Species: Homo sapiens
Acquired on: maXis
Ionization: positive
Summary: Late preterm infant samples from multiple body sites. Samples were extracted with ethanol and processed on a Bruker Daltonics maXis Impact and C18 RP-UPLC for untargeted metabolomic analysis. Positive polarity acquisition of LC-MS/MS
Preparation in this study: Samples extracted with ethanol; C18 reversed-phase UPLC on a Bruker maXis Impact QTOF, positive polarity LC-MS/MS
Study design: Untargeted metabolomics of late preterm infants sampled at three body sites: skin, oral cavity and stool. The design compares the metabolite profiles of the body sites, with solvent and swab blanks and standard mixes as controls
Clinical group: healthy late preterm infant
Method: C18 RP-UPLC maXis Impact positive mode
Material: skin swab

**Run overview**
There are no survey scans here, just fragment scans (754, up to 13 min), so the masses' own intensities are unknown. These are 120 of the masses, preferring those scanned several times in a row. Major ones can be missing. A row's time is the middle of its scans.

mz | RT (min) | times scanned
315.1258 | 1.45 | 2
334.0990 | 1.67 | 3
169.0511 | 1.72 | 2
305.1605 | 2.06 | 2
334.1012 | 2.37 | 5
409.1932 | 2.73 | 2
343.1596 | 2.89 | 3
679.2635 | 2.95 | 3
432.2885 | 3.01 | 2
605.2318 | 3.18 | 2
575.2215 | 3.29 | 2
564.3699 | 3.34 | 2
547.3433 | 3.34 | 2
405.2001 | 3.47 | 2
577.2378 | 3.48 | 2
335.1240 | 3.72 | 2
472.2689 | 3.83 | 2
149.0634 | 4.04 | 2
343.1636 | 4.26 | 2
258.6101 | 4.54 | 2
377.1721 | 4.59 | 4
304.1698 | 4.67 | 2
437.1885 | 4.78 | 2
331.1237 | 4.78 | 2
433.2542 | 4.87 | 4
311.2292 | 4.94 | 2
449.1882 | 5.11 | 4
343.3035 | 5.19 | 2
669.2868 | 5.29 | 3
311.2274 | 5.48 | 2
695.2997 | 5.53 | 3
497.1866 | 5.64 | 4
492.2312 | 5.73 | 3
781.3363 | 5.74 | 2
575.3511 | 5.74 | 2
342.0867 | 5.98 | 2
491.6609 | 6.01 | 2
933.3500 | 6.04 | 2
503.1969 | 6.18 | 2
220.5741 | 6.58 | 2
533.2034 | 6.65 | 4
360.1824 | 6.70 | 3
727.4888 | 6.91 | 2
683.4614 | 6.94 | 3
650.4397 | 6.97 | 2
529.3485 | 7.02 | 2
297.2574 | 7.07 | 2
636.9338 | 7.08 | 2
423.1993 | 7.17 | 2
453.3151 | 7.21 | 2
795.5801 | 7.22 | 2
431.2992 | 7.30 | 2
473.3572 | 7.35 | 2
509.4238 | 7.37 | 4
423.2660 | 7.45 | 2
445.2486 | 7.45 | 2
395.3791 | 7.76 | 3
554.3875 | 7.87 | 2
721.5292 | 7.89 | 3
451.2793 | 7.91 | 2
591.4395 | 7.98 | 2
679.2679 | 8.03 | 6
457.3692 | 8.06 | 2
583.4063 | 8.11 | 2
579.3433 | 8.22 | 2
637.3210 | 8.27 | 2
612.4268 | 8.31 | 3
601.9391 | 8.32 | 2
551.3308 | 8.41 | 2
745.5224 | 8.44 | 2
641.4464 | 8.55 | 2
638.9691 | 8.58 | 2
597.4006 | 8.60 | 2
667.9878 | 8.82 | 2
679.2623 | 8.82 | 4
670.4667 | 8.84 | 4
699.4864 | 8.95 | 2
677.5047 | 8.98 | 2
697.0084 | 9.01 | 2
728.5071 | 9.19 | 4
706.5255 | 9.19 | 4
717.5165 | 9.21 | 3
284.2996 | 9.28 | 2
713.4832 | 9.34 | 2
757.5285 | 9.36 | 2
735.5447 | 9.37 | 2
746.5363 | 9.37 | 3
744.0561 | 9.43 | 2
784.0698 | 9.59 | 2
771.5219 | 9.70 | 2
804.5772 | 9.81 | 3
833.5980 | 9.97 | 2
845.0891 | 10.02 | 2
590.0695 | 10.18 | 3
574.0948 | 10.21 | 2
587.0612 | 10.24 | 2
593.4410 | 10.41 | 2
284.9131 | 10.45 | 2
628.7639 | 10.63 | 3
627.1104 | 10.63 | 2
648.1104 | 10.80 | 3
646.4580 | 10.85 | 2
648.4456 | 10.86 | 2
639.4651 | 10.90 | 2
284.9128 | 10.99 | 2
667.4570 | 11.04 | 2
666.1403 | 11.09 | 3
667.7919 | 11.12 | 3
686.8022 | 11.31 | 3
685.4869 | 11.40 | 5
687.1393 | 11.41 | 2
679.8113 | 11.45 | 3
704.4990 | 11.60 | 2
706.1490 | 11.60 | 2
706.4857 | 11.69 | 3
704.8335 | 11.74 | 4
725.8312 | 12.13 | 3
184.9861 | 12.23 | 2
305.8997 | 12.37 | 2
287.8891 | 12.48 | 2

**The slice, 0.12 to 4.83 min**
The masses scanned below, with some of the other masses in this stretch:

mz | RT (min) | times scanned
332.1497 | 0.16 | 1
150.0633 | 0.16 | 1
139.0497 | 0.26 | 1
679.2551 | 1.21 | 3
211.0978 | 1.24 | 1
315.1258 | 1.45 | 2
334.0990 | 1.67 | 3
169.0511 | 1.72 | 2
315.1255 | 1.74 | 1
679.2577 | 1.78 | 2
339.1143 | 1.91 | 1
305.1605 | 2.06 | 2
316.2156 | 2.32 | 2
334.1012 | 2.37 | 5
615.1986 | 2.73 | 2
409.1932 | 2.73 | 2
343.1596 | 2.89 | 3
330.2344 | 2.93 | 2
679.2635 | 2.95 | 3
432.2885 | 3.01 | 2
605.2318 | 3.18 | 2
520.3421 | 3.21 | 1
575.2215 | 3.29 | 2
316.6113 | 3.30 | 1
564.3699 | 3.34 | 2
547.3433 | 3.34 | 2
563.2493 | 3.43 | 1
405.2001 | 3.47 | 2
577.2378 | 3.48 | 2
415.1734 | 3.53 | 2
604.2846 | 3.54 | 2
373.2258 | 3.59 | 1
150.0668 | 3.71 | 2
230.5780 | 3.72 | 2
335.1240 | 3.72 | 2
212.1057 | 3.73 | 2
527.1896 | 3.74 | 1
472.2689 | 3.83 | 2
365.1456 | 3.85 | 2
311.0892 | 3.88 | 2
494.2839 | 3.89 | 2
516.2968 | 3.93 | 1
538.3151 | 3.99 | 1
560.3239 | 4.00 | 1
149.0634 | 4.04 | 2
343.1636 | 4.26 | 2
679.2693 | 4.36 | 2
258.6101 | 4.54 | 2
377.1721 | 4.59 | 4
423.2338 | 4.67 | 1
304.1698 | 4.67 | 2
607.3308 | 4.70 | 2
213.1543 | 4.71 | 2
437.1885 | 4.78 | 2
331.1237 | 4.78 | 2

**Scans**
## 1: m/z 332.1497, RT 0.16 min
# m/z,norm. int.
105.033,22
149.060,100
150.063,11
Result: Diethylene glycol dibenzoate, O=C(OCCOCCOC(=O)c1ccccc1)c1ccccc1; C18H18O5, [M+NH4]+. No standard was run.
Possible structures for C18H18O5 [M+NH4]+ (probability):
- Diethylene glycol dibenzoate, O=C(OCCOCCOC(=O)c1ccccc1)c1ccccc1, p=97%
- something else, p=3%
Peaks:
- 105.033 C7H5O+ benzoyl
- 149.060 C9H9O2+ (piece *CCOC(=O)c1ccccc1)

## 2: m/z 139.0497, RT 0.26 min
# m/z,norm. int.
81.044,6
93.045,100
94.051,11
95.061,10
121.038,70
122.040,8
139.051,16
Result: Urocanic acid, C6H6N2O2, [M+H]+, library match (level 2). SMILES O=C(O)C=Cc1c[nH]cn1. Belongs to Organoheterocyclic compounds / Azoles.
Peaks:
- 93.045 C5H5N2+ (CH2O2 lost)
- 95.061 C5H7N2+ (CO2 lost)
- 121.038 C6H5N2O+ (H2O lost)
- 139.051 precursor

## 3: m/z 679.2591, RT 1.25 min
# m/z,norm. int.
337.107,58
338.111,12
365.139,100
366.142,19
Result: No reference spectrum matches. Ranked ion formulas (unconfirmed): C33H43O15+, score 0.31.

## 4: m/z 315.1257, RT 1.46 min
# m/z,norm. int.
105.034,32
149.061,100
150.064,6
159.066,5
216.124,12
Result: Likely Diethylene glycol dibenzoate, O=C(OCCOCCOC(=O)c1ccccc1)c1ccccc1 or a close isomer (C18H18O5, [M+H]+).
Possible structures for C18H18O5 [M+H]+ (probability):
- Diethylene glycol dibenzoate, O=C(OCCOCCOC(=O)c1ccccc1)c1ccccc1, p=48%
- something else, p=52%
Peaks:
- 105.034 C7H5O+
- 149.061 C9H9O2+
- 159.066 C7H11O4+

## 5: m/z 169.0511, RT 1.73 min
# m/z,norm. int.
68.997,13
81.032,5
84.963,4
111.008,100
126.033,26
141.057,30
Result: [M+H]+ of C8H8O4; best candidate, uncertain: 2,6-Dimethoxyquinone, COC1=CC(=O)C=C(OC)C1=O.
Possible structures for C8H8O4 [M+H]+ (probability):
- 2,6-Dimethoxyquinone, COC1=CC(=O)C=C(OC)C1=O, p=60%
- 2,5-Dimethoxy-1,4-benzoquinone, COC1=CC(=O)C(OC)=CC1=O, p=14%
- 4,5-dimethoxycyclohexa-3,5-diene-1,2-dione, COC1=CC(=O)C(=O)C=C1OC, p=5%
- 3,5-dimethoxycyclohexa-3,5-diene-1,2-dione, COC1=CC(=O)C(=O)C(OC)=C1, p=4%
- something else, p=17%
Peaks:
- 68.997 C3HO2+
- 81.032 C5H5O+ (C3H4O3 lost)
- 111.008 C5H3O3+ (C3H6O lost)

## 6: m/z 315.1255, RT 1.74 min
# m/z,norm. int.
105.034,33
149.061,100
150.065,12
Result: [M+H]+ of C18H18O5; best candidate, uncertain: Diethylene glycol dibenzoate, O=C(OCCOCCOC(=O)c1ccccc1)c1ccccc1.
Possible structures for C18H18O5 [M+H]+ (probability):
- Diethylene glycol dibenzoate, O=C(OCCOCCOC(=O)c1ccccc1)c1ccccc1, p=56%
- something else, p=44%
Peaks:
- 105.034 C7H5O+
- 149.061 C9H9O2+

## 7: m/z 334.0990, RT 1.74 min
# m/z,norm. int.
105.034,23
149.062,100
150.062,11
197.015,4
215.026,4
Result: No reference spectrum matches. No formula scored well.

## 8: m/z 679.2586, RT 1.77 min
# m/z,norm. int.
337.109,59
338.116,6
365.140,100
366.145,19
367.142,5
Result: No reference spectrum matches. Ranked ion formulas (unconfirmed): C33H43O15+, score 0.39; C31H44NaO15+, score 0.09.

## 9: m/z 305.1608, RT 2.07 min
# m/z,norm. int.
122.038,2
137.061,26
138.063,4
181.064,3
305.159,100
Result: Likely Hexaethylene glycol, OCCOCCOCCOCCOCCOCCO (C12H26O7, [M+Na]+). This ion alone may not settle the call.
Peaks:
- 137.061 C8H9O2+
- 305.159 precursor

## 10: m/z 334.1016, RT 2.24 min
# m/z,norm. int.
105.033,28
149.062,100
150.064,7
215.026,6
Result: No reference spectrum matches. Ranked ion formulas (unconfirmed): C16H17FN3O2S+, score 0.15.

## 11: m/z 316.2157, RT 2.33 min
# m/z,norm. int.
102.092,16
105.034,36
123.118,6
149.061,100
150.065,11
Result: Ion C16H30NO5+, likely [M+H]+ of C16H29NO5; structure open. A better scan would help confirm this.
Possible structures for C16H29NO5 [M+H]+ (probability):
- COC(=O)CCC(=O)OCCN1C(C)(C)CC(O)CC1(C)C, p=9%
- CC1(C)CC(OC(=O)CCCC(=O)O)CC(C)(C)N1CCO (in silico), p=3%
- something else, p=88%
Peaks:
- 102.092 C5H12NO+
- 105.034 C7H5O+
- 123.118 C9H15+
- 149.061 C9H9O2+

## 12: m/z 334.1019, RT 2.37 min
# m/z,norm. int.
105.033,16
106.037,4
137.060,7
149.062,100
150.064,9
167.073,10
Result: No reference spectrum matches. Ranked ion formulas (unconfirmed): C15H16N3O6+, score 0.10.

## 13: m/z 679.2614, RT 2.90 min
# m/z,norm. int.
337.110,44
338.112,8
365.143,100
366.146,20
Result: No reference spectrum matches. Ranked ion formulas (unconfirmed): C33H43O15+, score 0.39.

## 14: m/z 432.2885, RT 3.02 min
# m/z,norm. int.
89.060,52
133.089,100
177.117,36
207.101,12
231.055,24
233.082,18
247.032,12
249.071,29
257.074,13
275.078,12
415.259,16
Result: Tentative composition C24H38N3O4+. A better scan would help confirm this.
Peaks:
- 207.101 C12H15O3+
- 233.082 C13H13O4+
- 415.259 C24H35N2O4+ (NH3 lost)

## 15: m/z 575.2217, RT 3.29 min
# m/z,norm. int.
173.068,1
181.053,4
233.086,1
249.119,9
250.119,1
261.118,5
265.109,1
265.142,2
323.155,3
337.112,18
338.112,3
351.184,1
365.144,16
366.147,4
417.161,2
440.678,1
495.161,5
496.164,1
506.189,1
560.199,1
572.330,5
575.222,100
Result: Tentative composition C31H36NaO9+. A better scan would help confirm this.

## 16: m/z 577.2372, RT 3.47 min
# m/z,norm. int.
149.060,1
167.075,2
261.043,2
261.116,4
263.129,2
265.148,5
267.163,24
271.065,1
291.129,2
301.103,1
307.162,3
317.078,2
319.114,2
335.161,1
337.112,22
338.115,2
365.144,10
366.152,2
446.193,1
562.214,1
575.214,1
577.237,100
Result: Formula C32H33FN2O7 ([M+H]+), rings plus double bonds: 17. No structure assigned.
Peaks:
- 291.129 C19H16FN2+
- 307.162 C20H20FN2+
- 577.237 precursor

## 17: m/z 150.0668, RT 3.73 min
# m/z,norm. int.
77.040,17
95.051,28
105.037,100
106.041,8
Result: Ion C7H8N3O+, likely [M+H]+ of C7H7N3O; structure open. Much of the strong signal is not assigned to this ion.

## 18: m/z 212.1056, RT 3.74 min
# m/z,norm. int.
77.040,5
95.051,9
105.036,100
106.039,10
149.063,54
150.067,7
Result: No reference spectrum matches. Ranked ion formulas (unconfirmed): C6H18N3O3S+, score 0.46.

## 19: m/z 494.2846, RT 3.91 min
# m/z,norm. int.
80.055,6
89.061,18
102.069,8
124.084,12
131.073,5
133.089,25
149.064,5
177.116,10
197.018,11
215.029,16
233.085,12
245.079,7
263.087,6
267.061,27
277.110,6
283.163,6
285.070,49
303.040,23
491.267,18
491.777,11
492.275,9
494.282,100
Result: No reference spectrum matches. No formula scored well. Small ions: 89.061 C4H9O2+. Possible markers: 89.061 (polyethylene glycol unit).

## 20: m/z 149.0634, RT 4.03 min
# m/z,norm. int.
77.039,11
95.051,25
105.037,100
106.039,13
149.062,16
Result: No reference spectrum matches. Ranked ion formulas (unconfirmed): C6H13O2S+, score 0.24.

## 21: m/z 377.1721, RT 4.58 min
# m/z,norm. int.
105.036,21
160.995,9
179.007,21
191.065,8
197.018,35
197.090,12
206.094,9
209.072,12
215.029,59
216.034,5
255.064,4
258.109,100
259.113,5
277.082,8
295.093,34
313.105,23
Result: Tentative composition C19H30KO5+. This ion alone may not settle the call. Much of the strong signal is not assigned to this ion.

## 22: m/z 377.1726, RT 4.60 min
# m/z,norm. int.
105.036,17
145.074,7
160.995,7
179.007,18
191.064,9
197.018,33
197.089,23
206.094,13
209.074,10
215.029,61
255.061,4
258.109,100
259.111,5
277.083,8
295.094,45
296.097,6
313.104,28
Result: Tentative composition C19H30KO5+. This ion alone may not settle the call. Much of the strong signal is not assigned to this ion.

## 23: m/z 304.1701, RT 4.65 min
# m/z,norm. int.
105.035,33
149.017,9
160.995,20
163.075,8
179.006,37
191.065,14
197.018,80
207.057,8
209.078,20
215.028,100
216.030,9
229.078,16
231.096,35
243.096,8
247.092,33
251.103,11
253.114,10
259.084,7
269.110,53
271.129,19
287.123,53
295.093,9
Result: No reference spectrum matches. No formula scored well.

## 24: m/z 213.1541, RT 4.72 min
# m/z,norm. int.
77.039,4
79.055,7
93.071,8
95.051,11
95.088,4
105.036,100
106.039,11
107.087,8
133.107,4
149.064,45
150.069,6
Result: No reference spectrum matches. No formula scored well.

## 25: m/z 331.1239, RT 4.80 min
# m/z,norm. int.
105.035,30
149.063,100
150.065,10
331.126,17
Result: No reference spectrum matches. Ranked ion formulas (unconfirmed): C16H19N4O2S+, score 0.19.

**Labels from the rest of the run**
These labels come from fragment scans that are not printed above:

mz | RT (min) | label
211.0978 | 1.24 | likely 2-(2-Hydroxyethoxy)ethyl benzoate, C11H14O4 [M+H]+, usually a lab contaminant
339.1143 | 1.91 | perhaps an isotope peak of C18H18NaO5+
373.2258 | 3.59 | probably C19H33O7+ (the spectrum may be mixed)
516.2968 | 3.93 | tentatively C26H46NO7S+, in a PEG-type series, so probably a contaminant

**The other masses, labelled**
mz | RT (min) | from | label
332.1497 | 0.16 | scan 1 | Diethylene glycol dibenzoate, C18H18O5 [M+NH4]+, usually a lab contaminant
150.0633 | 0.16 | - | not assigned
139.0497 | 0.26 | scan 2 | putatively Urocanic acid, C6H6N2O2 [M+H]+
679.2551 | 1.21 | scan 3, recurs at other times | not assigned (perhaps background, or a peak's tail)
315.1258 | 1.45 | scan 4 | likely Diethylene glycol dibenzoate or an isomer, C18H18O5 [M+H]+, usually a lab contaminant
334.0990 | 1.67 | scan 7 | not assigned
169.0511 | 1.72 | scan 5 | tentatively 2,6-Dimethoxyquinone, C8H8O4 [M+H]+
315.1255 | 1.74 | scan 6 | tentatively Diethylene glycol dibenzoate, C18H18O5 [M+H]+, usually a lab contaminant
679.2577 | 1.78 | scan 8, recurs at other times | not assigned (perhaps background, or a peak's tail)
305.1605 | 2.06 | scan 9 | likely Hexaethylene glycol, C12H26O7 [M+Na]+, usually a lab contaminant
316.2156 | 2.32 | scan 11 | probably C16H29NO5 [M+H]+
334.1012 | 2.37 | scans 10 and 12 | not assigned
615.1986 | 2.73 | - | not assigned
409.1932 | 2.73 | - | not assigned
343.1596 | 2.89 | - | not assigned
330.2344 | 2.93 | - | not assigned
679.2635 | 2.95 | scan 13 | not assigned
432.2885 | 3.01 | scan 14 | tentatively C24H38N3O4+
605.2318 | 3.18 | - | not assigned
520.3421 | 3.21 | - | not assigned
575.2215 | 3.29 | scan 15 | tentatively C31H36NaO9+
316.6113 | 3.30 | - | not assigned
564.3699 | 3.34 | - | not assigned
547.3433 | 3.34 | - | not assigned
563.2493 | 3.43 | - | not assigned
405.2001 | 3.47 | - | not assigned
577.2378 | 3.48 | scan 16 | probably C32H33FN2O7 [M+H]+
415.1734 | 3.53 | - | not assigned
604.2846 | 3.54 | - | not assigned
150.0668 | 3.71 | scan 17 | probably C7H7N3O [M+H]+ (the spectrum may be mixed)
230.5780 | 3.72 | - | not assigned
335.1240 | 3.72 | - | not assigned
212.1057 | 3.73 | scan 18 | not assigned
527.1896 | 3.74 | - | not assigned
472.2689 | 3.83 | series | probably a PEG-type polymer or detergent, one of a series with steps of C2H4O
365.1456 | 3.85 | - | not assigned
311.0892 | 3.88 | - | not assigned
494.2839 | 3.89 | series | probably a PEG-type polymer or detergent, one of a series with steps of C2H4O
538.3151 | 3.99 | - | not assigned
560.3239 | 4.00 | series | probably a PEG-type polymer or detergent, one of a series with steps of C2H4O
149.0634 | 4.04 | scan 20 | not assigned
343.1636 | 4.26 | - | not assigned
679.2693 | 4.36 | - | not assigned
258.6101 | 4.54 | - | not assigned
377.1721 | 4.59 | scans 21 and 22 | tentatively C19H30KO5+ (the spectrum may be mixed)
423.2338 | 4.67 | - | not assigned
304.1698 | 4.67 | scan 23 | not assigned
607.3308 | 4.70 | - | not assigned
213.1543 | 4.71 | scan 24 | not assigned
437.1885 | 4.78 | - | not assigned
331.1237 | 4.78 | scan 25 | not assigned